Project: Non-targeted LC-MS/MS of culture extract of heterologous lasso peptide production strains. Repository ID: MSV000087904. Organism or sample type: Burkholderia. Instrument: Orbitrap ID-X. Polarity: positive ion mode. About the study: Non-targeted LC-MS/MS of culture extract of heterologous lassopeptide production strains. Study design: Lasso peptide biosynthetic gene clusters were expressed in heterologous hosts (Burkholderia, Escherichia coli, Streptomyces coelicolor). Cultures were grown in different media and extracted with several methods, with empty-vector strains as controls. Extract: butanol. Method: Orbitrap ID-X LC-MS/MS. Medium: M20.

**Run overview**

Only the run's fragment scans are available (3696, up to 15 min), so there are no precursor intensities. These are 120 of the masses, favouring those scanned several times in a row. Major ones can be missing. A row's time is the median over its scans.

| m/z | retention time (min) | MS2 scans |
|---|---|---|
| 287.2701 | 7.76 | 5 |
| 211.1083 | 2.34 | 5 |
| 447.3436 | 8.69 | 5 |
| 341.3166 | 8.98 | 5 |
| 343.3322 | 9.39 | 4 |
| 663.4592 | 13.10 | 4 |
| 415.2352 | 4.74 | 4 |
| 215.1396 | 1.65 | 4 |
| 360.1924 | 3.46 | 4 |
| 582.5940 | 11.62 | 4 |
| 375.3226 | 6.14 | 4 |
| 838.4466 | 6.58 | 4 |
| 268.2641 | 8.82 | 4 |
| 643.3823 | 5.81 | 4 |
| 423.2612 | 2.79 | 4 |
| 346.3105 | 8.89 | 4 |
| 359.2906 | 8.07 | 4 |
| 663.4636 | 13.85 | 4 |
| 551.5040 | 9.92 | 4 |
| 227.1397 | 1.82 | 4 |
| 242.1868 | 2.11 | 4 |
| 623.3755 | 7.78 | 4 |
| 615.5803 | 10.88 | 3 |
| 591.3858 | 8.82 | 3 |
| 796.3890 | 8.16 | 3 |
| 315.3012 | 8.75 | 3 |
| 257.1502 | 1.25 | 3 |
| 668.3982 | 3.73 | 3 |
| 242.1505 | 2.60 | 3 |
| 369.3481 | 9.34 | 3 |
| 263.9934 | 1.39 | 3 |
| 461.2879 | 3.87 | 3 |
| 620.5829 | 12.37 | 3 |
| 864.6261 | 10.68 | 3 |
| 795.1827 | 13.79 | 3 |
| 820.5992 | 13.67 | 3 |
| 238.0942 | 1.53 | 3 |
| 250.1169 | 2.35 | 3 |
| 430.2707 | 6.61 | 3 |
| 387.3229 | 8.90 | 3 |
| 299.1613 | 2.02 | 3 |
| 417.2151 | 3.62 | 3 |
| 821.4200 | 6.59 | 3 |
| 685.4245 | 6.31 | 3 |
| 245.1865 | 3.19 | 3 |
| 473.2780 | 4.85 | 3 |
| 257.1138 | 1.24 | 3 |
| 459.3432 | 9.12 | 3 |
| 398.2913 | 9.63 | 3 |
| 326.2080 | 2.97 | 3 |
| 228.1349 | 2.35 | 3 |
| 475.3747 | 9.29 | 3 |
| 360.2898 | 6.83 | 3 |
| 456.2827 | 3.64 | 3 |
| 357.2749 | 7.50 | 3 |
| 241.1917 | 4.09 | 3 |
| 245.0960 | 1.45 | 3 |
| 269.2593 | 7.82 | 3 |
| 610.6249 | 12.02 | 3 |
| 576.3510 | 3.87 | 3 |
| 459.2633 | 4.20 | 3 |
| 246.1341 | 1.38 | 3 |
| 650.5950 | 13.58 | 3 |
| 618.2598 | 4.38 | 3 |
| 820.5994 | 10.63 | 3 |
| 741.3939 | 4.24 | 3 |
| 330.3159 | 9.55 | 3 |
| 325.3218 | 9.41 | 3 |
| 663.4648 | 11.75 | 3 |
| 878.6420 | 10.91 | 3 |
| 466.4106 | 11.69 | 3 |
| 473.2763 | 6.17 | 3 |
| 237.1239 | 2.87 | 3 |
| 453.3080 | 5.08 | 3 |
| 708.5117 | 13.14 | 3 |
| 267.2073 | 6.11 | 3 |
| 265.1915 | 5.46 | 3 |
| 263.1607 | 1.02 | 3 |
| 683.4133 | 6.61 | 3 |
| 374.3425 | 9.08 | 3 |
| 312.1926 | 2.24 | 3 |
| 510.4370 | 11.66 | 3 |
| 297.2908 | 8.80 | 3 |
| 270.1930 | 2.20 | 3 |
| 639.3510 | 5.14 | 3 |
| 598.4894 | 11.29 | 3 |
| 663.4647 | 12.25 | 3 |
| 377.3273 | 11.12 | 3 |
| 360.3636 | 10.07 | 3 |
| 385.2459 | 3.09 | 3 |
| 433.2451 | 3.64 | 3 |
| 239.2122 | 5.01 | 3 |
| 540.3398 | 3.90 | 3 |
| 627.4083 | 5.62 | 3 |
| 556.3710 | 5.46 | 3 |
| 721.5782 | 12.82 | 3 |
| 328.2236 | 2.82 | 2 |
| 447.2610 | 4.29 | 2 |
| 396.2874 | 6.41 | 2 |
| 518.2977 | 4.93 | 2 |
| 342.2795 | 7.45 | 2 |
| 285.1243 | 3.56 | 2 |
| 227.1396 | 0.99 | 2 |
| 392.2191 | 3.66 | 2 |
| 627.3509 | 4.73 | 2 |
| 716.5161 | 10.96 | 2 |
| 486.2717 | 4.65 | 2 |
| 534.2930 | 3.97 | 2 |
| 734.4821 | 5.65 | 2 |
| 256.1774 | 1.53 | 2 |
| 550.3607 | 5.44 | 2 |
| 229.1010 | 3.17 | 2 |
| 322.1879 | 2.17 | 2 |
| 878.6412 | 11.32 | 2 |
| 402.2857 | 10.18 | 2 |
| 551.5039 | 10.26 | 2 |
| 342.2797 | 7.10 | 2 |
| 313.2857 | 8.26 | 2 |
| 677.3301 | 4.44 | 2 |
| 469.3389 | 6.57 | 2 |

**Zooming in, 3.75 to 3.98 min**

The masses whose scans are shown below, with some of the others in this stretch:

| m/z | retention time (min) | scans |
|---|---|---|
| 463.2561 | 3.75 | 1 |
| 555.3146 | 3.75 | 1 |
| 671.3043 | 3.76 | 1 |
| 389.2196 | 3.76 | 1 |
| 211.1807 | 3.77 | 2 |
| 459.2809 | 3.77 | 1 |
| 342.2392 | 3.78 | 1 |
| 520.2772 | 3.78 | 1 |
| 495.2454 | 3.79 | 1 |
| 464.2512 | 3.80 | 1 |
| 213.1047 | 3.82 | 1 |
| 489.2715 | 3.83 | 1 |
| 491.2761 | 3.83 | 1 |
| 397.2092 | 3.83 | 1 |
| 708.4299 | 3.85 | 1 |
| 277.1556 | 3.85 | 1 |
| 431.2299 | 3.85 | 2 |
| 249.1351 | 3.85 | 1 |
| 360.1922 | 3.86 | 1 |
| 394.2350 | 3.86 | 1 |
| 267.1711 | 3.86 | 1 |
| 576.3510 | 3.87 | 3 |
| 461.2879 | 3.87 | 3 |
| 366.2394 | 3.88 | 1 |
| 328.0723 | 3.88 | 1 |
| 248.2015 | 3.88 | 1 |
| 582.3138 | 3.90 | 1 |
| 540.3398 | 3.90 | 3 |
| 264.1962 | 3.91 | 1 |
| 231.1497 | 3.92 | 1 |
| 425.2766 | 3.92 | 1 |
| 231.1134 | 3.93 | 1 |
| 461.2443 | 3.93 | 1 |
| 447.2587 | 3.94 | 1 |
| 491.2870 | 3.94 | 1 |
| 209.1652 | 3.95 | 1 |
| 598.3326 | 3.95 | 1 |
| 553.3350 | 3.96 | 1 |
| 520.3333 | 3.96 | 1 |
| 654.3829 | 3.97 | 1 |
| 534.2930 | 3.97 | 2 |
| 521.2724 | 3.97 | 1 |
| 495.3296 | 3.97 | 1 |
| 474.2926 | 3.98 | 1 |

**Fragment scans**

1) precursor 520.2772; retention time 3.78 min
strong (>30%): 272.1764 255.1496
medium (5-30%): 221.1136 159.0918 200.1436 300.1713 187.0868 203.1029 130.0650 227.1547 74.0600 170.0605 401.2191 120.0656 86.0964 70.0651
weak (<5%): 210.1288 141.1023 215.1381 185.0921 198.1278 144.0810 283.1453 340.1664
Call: Likely formula C25H37N5O7 ([M+H]+, ion C25H38N5O7+). Likely class: Polypeptides.
Annotated peaks: 70.0651 C4H8N+ | 74.0600 C3H8NO+ | 86.0964 C5H12N+ | 120.0656 C4H10NO3+ | 130.0650 C9H8N+ | 159.0918 C10H11N2+ | 170.0605 C11H8NO+ | 187.0868 C11H11N2O+ | 200.1436 C14H18N+ | 203.1029 C8H15N2O4+ | 221.1136 C8H17N2O5+ | 227.1547 C15H19N2+ | 255.1496 C16H19N2O+ | 272.1764 C16H22N3O+ | 300.1713 C17H22N3O2+ | 401.2191 C21H29N4O4+

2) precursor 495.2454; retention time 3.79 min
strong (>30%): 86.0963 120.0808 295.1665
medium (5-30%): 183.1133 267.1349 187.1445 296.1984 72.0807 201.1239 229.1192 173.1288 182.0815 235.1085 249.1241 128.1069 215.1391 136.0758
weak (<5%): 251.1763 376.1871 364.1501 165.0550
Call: Likely formula C23H34N4O8 ([M+H]+, ion C23H35N4O8+). Likely class: Polypeptides. A better scan would help confirm this.
Annotated peaks: 72.0807 C4H10N+ | 86.0963 C5H12N+ | 120.0808 C8H10N+ | 128.1069 C7H14NO+ | 136.0758 C8H10NO+ | 173.1288 C8H17N2O2+ | 182.0815 C9H12NO3+ | 183.1133 C9H15N2O2+ | 187.1445 C9H19N2O2+ | 201.1239 C9H17N2O3+ | 215.1391 C10H19N2O3+ | 229.1192 C10H17N2O4+ | 235.1085 C12H15N2O3+ | 249.1241 C13H17N2O3+ | 251.1763 C14H23N2O2+ | 267.1349 C13H19N2O4+ | 295.1665 C15H23N2O4+ | 376.1871 C19H26N3O5+

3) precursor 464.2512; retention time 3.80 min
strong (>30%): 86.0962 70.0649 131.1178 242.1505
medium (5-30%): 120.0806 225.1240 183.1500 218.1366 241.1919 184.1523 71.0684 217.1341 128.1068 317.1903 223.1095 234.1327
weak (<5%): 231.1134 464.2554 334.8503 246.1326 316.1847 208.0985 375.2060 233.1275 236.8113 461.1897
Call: Likely formula C22H33N5O6 ([M+H]+, ion C22H34N5O6+).
Annotated peaks: 70.0649 C4H8N+ | 86.0962 C5H12N+ | 120.0806 C8H10N+ | 128.1068 C7H14NO+ | 131.1178 C6H15N2O+ | 183.1500 C10H19N2O+ | 217.1341 C13H17N2O+ | 225.1240 C11H17N2O3+ | 231.1134 C13H15N2O2+ | 241.1919 C13H25N2O2+ | 242.1505 C11H20N3O3+ | 464.2554 C22H34N5O6+ precursor
Chance of each structure for C22H33N5O6 [M+H]+: CC(C)CC(N)C(=O)NC(CCC(N)=O)C(=O)NCC(=O)NC(Cc1ccccc1)C(=O)O (in silico) 13% | CCC(C)C(N)C(=O)NC(CCC(N)=O)C(=O)NCC(=O)NC(Cc1ccccc1)C(=O)O (in silico) 4% | something else 83%

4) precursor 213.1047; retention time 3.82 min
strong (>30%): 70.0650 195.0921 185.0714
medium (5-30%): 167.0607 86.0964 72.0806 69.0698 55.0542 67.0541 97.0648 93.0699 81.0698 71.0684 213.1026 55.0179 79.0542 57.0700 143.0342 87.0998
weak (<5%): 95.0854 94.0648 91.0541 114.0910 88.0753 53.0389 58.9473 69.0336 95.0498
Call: Ion formula probably C13H13N2O+.
Annotated peaks: 55.0179 C3H3O+ | 55.0542 C4H7+ | 67.0541 C5H7+ | 69.0698 C5H9+ | 70.0650 C4H8N+ | 79.0542 C6H7+ | 81.0698 C6H9+ | 91.0541 C7H7+ | 93.0699 C7H9+ | 94.0648 C6H8N+ | 97.0648 C6H9O+ | 167.0607 C11H7N2+ (C2H6O lost) | 185.0714 C11H9N2O+ (C2H4 lost) | 195.0921 C13H11N2+ (H2O lost) | 213.1026 C13H13N2O+ precursor

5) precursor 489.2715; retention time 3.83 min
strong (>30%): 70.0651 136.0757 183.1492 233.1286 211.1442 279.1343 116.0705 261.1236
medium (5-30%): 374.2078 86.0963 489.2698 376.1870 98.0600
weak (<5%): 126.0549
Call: [M+H]+ of C25H36N4O6; a weak lead is CC(C)CC(N)C(=O)N1CCCC1C(=O)NC(Cc1ccc(O)cc1)C(=O)N1CCCC1C(=O)O or something close to it. Likely class: Polypeptides.
Annotated peaks: 70.0651 C4H8N+ | 86.0963 C5H12N+ | 98.0600 C5H8NO+ | 116.0705 C5H10NO2+ | 136.0757 C8H10NO+ | 183.1492 C10H19N2O+ | 211.1442 C11H19N2O2+ | 233.1286 C13H17N2O2+ | 261.1236 C14H17N2O3+ | 279.1343 C14H19N2O4+ | 374.2078 C20H28N3O4+ | 376.1870 C19H26N3O5+ | 489.2698 C25H37N4O6+ precursor
Chance of each structure for C25H36N4O6 [M+H]+: CC(C)CC(N)C(=O)N1CCCC1C(=O)NC(Cc1ccc(O)cc1)C(=O)N1CCCC1C(=O)O 11% | something else 89%

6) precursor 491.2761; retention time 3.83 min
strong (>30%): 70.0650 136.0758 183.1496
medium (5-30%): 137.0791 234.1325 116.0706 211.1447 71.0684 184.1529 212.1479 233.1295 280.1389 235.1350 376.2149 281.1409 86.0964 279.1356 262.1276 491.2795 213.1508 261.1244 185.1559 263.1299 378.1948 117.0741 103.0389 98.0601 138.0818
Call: Fragments with one fitting formula: 136.0758 C8H10NO+, 116.0706 C5H10NO2+, 103.0389 C4H7O3+, 98.0601 C5H8NO+, 86.0964 C5H12N+, 70.0650 C4H8N+. Commonly read as 136.0758 (tyrosine immonium), 70.0650 (proline immonium), though other structures fit. No confident formula. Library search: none.

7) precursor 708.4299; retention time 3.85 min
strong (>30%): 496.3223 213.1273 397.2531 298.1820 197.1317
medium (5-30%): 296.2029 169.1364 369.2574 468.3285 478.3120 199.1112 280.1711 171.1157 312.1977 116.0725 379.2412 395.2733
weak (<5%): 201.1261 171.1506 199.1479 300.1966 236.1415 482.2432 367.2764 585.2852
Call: Ion formula probably C34H58N7O9+.
Annotated peaks: 197.1317 C15H17+ | 199.1112 C14H15O+ | 213.1273 C15H17O+ | 296.2029 C9H26N7O4+ | 298.1820 C8H24N7O5+ | 312.1977 C9H26N7O5+ | 369.2574 C28H33+ | 379.2412 C29H31+
Chance of each structure for C34H57N7O9 [M+H]+: CC(C)C(NC(=O)C(NC(=O)C1CCCN1C(=O)C(N)C(C)O)C(C)C)C(=O)NC(C(=O)N1CCCC1C(=O)N1CCCC1C(=O)O)C(C)C 10% | something else 90%

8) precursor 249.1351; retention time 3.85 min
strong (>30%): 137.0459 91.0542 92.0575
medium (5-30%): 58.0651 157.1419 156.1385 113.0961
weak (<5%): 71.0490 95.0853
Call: Ranked ion formulas (unconfirmed): C12H17N4O2+ 0.89. Assuming C12H17N4O2+: fragment formulas: 137.0459 C5H5N4O+, 113.0961 C7H13O+, 91.0542 C7H7+, 58.0651 C3H8N+. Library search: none.

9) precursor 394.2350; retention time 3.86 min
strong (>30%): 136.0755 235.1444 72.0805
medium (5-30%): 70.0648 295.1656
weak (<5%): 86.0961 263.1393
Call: [M+H]+ of C20H31N3O5; a weak lead is Tyr-Val-Leu, CC(C)CC(NC(=O)C(NC(=O)C(N)Cc1ccc(O)cc1)C(C)C)C(=O)O or something close to it.
Annotated peaks: 70.0648 C4H8N+ | 72.0805 C4H10N+ | 86.0961 C5H12N+ | 136.0755 C8H10NO+ | 235.1444 C13H19N2O2+ | 295.1656 C15H23N2O4+ (C5H9NO lost)
Chance of each structure for C20H31N3O5 [M+H]+: Tyr-Val-Leu, CC(C)CC(NC(=O)C(NC(=O)C(N)Cc1ccc(O)cc1)C(C)C)C(=O)O 25% | Tyr-Val-Ile, CCC(C)C(NC(=O)C(NC(=O)C(N)Cc1ccc(O)cc1)C(C)C)C(=O)O 7% | something else 68%

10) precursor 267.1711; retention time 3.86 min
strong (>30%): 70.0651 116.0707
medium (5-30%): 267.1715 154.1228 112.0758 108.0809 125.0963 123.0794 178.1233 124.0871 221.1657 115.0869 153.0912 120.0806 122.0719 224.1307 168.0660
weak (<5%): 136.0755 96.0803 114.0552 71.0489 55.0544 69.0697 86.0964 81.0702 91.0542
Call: Ion formula C14H23N2O3+; adduct and structure open.
Annotated peaks: 70.0651 C4H8N+ | 96.0803 C6H10N+ | 108.0809 C7H10N+ | 112.0758 C6H10NO+ | 115.0869 C5H11N2O+ | 116.0707 C5H10NO2+ | 120.0806 C8H10N+ | 125.0963 C8H13O+ | 136.0755 C8H10NO+ | 153.0912 C9H13O2+ | 154.1228 C9H16NO+ | 168.0660 C8H10NO3+ (C6H13N lost) | 178.1233 C11H16NO+ (C3H7NO2 lost) | 221.1657 C13H21N2O+ (CH2O2 lost) | 267.1715 C14H23N2O3+ precursor

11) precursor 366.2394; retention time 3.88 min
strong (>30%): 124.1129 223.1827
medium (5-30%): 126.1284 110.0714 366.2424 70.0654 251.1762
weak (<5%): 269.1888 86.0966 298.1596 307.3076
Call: Fragments with one fitting formula: 126.1284 C8H16N+, 110.0714 C5H8N3+, 70.0654 C4H8N+. No confident formula. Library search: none.

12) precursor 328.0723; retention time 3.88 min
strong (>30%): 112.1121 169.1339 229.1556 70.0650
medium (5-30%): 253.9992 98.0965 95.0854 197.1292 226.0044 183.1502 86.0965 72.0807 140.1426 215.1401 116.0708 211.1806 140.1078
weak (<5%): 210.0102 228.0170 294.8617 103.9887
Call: Fragments with one fitting formula: 140.1078 C8H14NO+, 116.0708 C5H10NO2+, 112.1121 C7H14N+, 98.0965 C6H12N+, 95.0854 C7H11+, 86.0965 C5H12N+, 72.0807 C4H10N+, 70.0650 C4H8N+. Commonly read as 70.0650 (proline immonium), though other structures fit. No confident formula. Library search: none.

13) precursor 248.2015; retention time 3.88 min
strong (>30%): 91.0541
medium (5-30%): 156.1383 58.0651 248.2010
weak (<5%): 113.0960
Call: Likely formula C16H26NO ([M]+, ion C16H26NO+).
Annotated peaks: 58.0651 C3H8N+ | 91.0541 C7H7+ | 113.0960 C7H13O+ | 156.1383 C9H18NO+ (C7H8 lost) | 248.2010 C16H26NO+ precursor
Chance of each structure for C16H26NO [M]+: CC(=O)CCCCC[N+](C)(C)Cc1ccccc1 (in silico) 23% | something else 77%

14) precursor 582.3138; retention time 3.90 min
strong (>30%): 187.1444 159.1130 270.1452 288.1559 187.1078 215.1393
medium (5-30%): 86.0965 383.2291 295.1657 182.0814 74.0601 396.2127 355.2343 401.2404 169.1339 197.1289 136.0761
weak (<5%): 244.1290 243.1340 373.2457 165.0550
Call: Likely formula C27H43N5O9 ([M+H]+, ion C27H44N5O9+).
Annotated peaks: 74.0601 C3H8NO+ | 86.0965 C5H12N+ | 136.0761 C8H10NO+ | 159.1130 C7H15N2O2+ | 169.1339 C9H17N2O+ | 182.0814 C9H12NO3+ | 187.1078 C8H15N2O3+ | 187.1444 C9H19N2O2+ | 197.1289 C10H17N2O2+ | 215.1393 C10H19N2O3+ | 243.1340 C11H19N2O4+ | 244.1290 C10H18N3O4+ | 270.1452 C12H20N3O4+ | 288.1559 C12H22N3O5+ | 295.1657 C15H23N2O4+ | 396.2127 C19H30N3O6+ | 401.2404 C18H33N4O6+

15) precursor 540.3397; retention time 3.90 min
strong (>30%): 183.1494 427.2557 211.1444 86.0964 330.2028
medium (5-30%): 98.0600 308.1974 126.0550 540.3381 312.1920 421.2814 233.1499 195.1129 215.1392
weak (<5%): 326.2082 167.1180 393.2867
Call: Likely formula C26H45N5O7 ([M+H]+, ion C26H46N5O7+). Likely class: Polypeptides.
Annotated peaks: 86.0964 C5H12N+ | 98.0600 C5H8NO+ | 126.0550 C6H8NO2+ | 183.1494 C10H19N2O+ | 195.1129 C10H15N2O2+ | 211.1444 C11H19N2O2+ | 215.1392 C10H19N2O3+ | 233.1499 C10H21N2O4+ | 308.1974 C16H26N3O3+ | 312.1920 C15H26N3O4+ | 326.2082 C16H28N3O4+ | 330.2028 C15H28N3O5+ | 421.2814 C22H37N4O4+ | 427.2557 C20H35N4O6+ | 540.3381 C26H46N5O7+ precursor
Chance of each structure for C26H45N5O7 [M+H]+: CCC(C)C(N)C(=O)N1CCCC1C(=O)N1CCCC1C(=O)NC(CC(C)C)C(=O)NC(C(=O)O)C(C)O 46% | CCC(C)C(N)C(=O)N1CCCC1C(=O)N1CCCC1C(=O)NC(C(=O)NC(C(=O)O)C(C)O)C(C)CC (in silico) 4% | CC(C)CC(N)C(=O)N1CCCC1C(=O)N1CCCC1C(=O)NC(CC(C)C)C(=O)NC(C(=O)O)C(C)O (in silico) 3% | something else 47%

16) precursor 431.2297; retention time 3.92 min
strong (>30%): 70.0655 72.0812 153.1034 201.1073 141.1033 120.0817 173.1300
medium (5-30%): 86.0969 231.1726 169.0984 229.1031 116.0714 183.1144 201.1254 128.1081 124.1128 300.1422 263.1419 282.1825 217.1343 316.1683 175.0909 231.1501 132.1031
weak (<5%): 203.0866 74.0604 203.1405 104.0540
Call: Likely formula C22H30N4O5 ([M+H]+, ion C22H31N4O5+). A better scan would help confirm this.
Annotated peaks: 70.0655 C4H8N+ | 72.0812 C4H10N+ | 74.0604 C3H8NO+ | 86.0969 C5H12N+ | 116.0714 C5H10NO2+ | 120.0817 C8H10N+ | 124.1128 C8H14N+ | 201.1254 C12H15N3+• | 203.0866 C16H11+ | 217.1343 C13H17N2O+ | 231.1501 C14H19N2O+ | 231.1726 C14H21N3+•
Chance of each structure for C22H30N4O5 [M+H]+: CC(N)C(=O)N1CCCC1C(=O)NC(Cc1ccccc1)C(=O)N1CCCC1C(=O)O (in silico) 19% | something else 81%

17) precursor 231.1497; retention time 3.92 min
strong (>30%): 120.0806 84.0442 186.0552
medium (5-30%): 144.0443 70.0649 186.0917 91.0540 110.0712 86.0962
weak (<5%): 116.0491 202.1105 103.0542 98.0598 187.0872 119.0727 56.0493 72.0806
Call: Likely formula C14H18N2O ([M+H]+, ion C14H19N2O+).
Annotated peaks: 70.0649 C4H8N+ | 84.0442 C4H6NO+ | 86.0962 C5H12N+ | 91.0540 C7H7+ | 98.0598 C5H8NO+ | 103.0542 C8H7+ | 116.0491 C8H6N+ | 120.0806 C8H10N+ | 144.0443 C9H6NO+ (C5H13N lost) | 186.0917 C12H12NO+ (C2H7N lost) | 187.0872 C11H11N2O+ (C3H8 lost)

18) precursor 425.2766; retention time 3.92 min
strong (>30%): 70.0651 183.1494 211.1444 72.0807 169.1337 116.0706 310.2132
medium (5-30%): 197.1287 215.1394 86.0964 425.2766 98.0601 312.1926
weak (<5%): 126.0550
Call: Likely formula C21H36N4O5 ([M+H]+, ion C21H37N4O5+).
Annotated peaks: 70.0651 C4H8N+ | 72.0807 C4H10N+ | 86.0964 C5H12N+ | 98.0601 C5H8NO+ | 116.0706 C5H10NO2+ | 169.1337 C9H17N2O+ | 183.1494 C10H19N2O+ | 197.1287 C10H17N2O2+ | 211.1444 C11H19N2O2+ | 215.1394 C10H19N2O3+ | 310.2132 C16H28N3O3+ | 312.1926 C15H26N3O4+ | 425.2766 C21H37N4O5+ precursor
Chance of each structure for C21H36N4O5 [M+H]+: CC(C)CC(N)C(=O)N1CCCC1C(=O)NC(C(=O)N1CCCC1C(=O)O)C(C)C (in silico) 11% | CCC(C)C(N)C(=O)N1CCCC1C(=O)NC(C(=O)N1CCCC1C(=O)O)C(C)C (in silico) 3% | something else 86%

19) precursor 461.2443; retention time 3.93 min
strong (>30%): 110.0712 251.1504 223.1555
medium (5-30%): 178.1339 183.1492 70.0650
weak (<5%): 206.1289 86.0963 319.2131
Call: Fragments with one fitting formula: 110.0712 C5H8N3+, 70.0650 C4H8N+. Commonly read as 110.0712 (histidine immonium), though other structures fit. Ranked ion formulas (unconfirmed): C20H37N4O6S+ 0.29. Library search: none.

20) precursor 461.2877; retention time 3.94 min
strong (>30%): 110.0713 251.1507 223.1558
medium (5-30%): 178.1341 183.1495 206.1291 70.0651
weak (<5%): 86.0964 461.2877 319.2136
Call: Fragments with one fitting formula: 110.0713 C5H8N3+, 70.0651 C4H8N+. Commonly read as 110.0713 (histidine immonium), though other structures fit. Ranked ion formulas (unconfirmed): C23H37N6O4+ 0.19. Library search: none.

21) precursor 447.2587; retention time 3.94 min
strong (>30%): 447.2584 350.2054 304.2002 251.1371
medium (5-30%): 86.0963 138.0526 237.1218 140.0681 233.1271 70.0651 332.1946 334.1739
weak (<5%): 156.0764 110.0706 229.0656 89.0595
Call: Elutes with scan 18, and the two masses fit one molecule, C21H36N4O5, as [M+H]+ there and [M+Na]+ here. So this ion is probably C21H36N4NaO5+.
Annotated peaks: 70.0651 C4H8N+ | 86.0963 C5H12N+ | 110.0706 C5H8N3+ | 138.0526 C5H9NNaO2+ | 140.0681 C5H11NNaO2+ | 156.0764 C6H10N3O2+ | 233.1271 C11H18N2NaO2+ | 237.1218 C10H18N2NaO3+ | 251.1371 C11H20N2NaO3+ | 304.2002 C15H27N3NaO2+ | 332.1946 C16H27N3NaO3+ | 334.1739 C15H25N3NaO4+ | 350.2054 C16H29N3NaO4+ (C5H7NO lost) | 447.2584 C21H36N4NaO5+ precursor

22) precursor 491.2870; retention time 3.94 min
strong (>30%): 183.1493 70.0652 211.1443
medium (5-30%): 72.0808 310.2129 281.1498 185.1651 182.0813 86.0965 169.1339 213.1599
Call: Likely formula C25H38N4O6 ([M+H]+, ion C25H39N4O6+). Likely class: Polypeptides.
Annotated peaks: 70.0652 C4H8N+ | 72.0808 C4H10N+ | 86.0965 C5H12N+ | 169.1339 C9H17N2O+ | 182.0813 C9H12NO3+ | 183.1493 C10H19N2O+ | 185.1651 C10H21N2O+ | 211.1443 C11H19N2O2+ | 213.1599 C11H21N2O2+ | 281.1498 C14H21N2O4+ | 310.2129 C16H28N3O3+

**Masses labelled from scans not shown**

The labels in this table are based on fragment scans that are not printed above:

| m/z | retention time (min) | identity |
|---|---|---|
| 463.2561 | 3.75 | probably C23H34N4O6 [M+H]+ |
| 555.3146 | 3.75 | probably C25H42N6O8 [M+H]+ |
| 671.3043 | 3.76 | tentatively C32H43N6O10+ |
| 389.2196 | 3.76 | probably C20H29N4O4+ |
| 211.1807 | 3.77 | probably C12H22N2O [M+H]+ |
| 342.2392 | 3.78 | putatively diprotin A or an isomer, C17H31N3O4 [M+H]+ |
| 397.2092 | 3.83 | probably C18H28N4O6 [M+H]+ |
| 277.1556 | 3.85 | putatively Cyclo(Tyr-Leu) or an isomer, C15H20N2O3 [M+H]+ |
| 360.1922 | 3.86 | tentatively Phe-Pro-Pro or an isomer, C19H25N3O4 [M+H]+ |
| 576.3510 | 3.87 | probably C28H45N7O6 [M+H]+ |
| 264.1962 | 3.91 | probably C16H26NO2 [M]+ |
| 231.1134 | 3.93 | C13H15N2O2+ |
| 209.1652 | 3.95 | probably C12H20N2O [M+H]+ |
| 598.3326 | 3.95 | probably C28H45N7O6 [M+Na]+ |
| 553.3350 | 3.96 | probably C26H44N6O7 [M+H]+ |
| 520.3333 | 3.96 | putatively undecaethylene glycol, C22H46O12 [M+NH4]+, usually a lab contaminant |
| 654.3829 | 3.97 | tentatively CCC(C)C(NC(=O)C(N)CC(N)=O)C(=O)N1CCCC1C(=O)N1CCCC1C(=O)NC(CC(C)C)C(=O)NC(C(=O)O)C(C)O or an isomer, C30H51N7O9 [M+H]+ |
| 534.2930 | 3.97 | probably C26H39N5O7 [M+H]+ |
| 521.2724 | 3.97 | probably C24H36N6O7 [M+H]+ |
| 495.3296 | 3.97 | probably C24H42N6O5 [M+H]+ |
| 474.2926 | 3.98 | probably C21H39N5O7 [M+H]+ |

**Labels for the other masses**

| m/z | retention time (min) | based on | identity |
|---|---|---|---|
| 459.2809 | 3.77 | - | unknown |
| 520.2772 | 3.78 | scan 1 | probably C25H37N5O7 [M+H]+ |
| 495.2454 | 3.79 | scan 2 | probably C23H34N4O8 [M+H]+ |
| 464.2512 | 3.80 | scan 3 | probably C22H33N5O6 [M+H]+ |
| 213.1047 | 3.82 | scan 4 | tentatively C13H13N2O+ |
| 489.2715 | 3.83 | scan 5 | tentatively CC(C)CC(N)C(=O)N1CCCC1C(=O)NC(Cc1ccc(O)cc1)C(=O)N1CCCC1C(=O)O or an isomer, C25H36N4O6 [M+H]+ |
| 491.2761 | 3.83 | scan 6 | unknown |
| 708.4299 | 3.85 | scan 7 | tentatively C34H58N7O9+ |
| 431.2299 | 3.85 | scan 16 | probably C22H30N4O5 [M+H]+ |
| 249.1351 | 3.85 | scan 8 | unknown |
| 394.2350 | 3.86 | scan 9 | tentatively Tyr-Val-Leu or an isomer, C20H31N3O5 [M+H]+ |
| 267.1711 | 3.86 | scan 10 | C14H23N2O3+ |
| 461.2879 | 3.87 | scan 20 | unknown |
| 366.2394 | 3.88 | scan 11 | unknown |
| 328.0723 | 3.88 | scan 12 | unknown |
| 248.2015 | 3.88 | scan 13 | probably C16H26NO [M]+ |
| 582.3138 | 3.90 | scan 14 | probably C27H43N5O9 [M+H]+ |
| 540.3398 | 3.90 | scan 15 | probably C26H45N5O7 [M+H]+ |
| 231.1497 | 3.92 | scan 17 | probably C14H18N2O [M+H]+ |
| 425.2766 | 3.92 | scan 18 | probably C21H36N4O5 [M+H]+ |
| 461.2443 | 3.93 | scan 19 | unknown |
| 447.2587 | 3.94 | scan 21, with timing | probably [M+Na]+ of the molecule that gives 425.2766 (C21H36N4O5) |
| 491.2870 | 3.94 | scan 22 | probably C25H38N4O6 [M+H]+ |

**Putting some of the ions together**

- At 3.92 min, 2 masses probably come from one molecule, C21H36N4O5: 425.2766 [M+H]+ and 447.2587 [M+Na]+.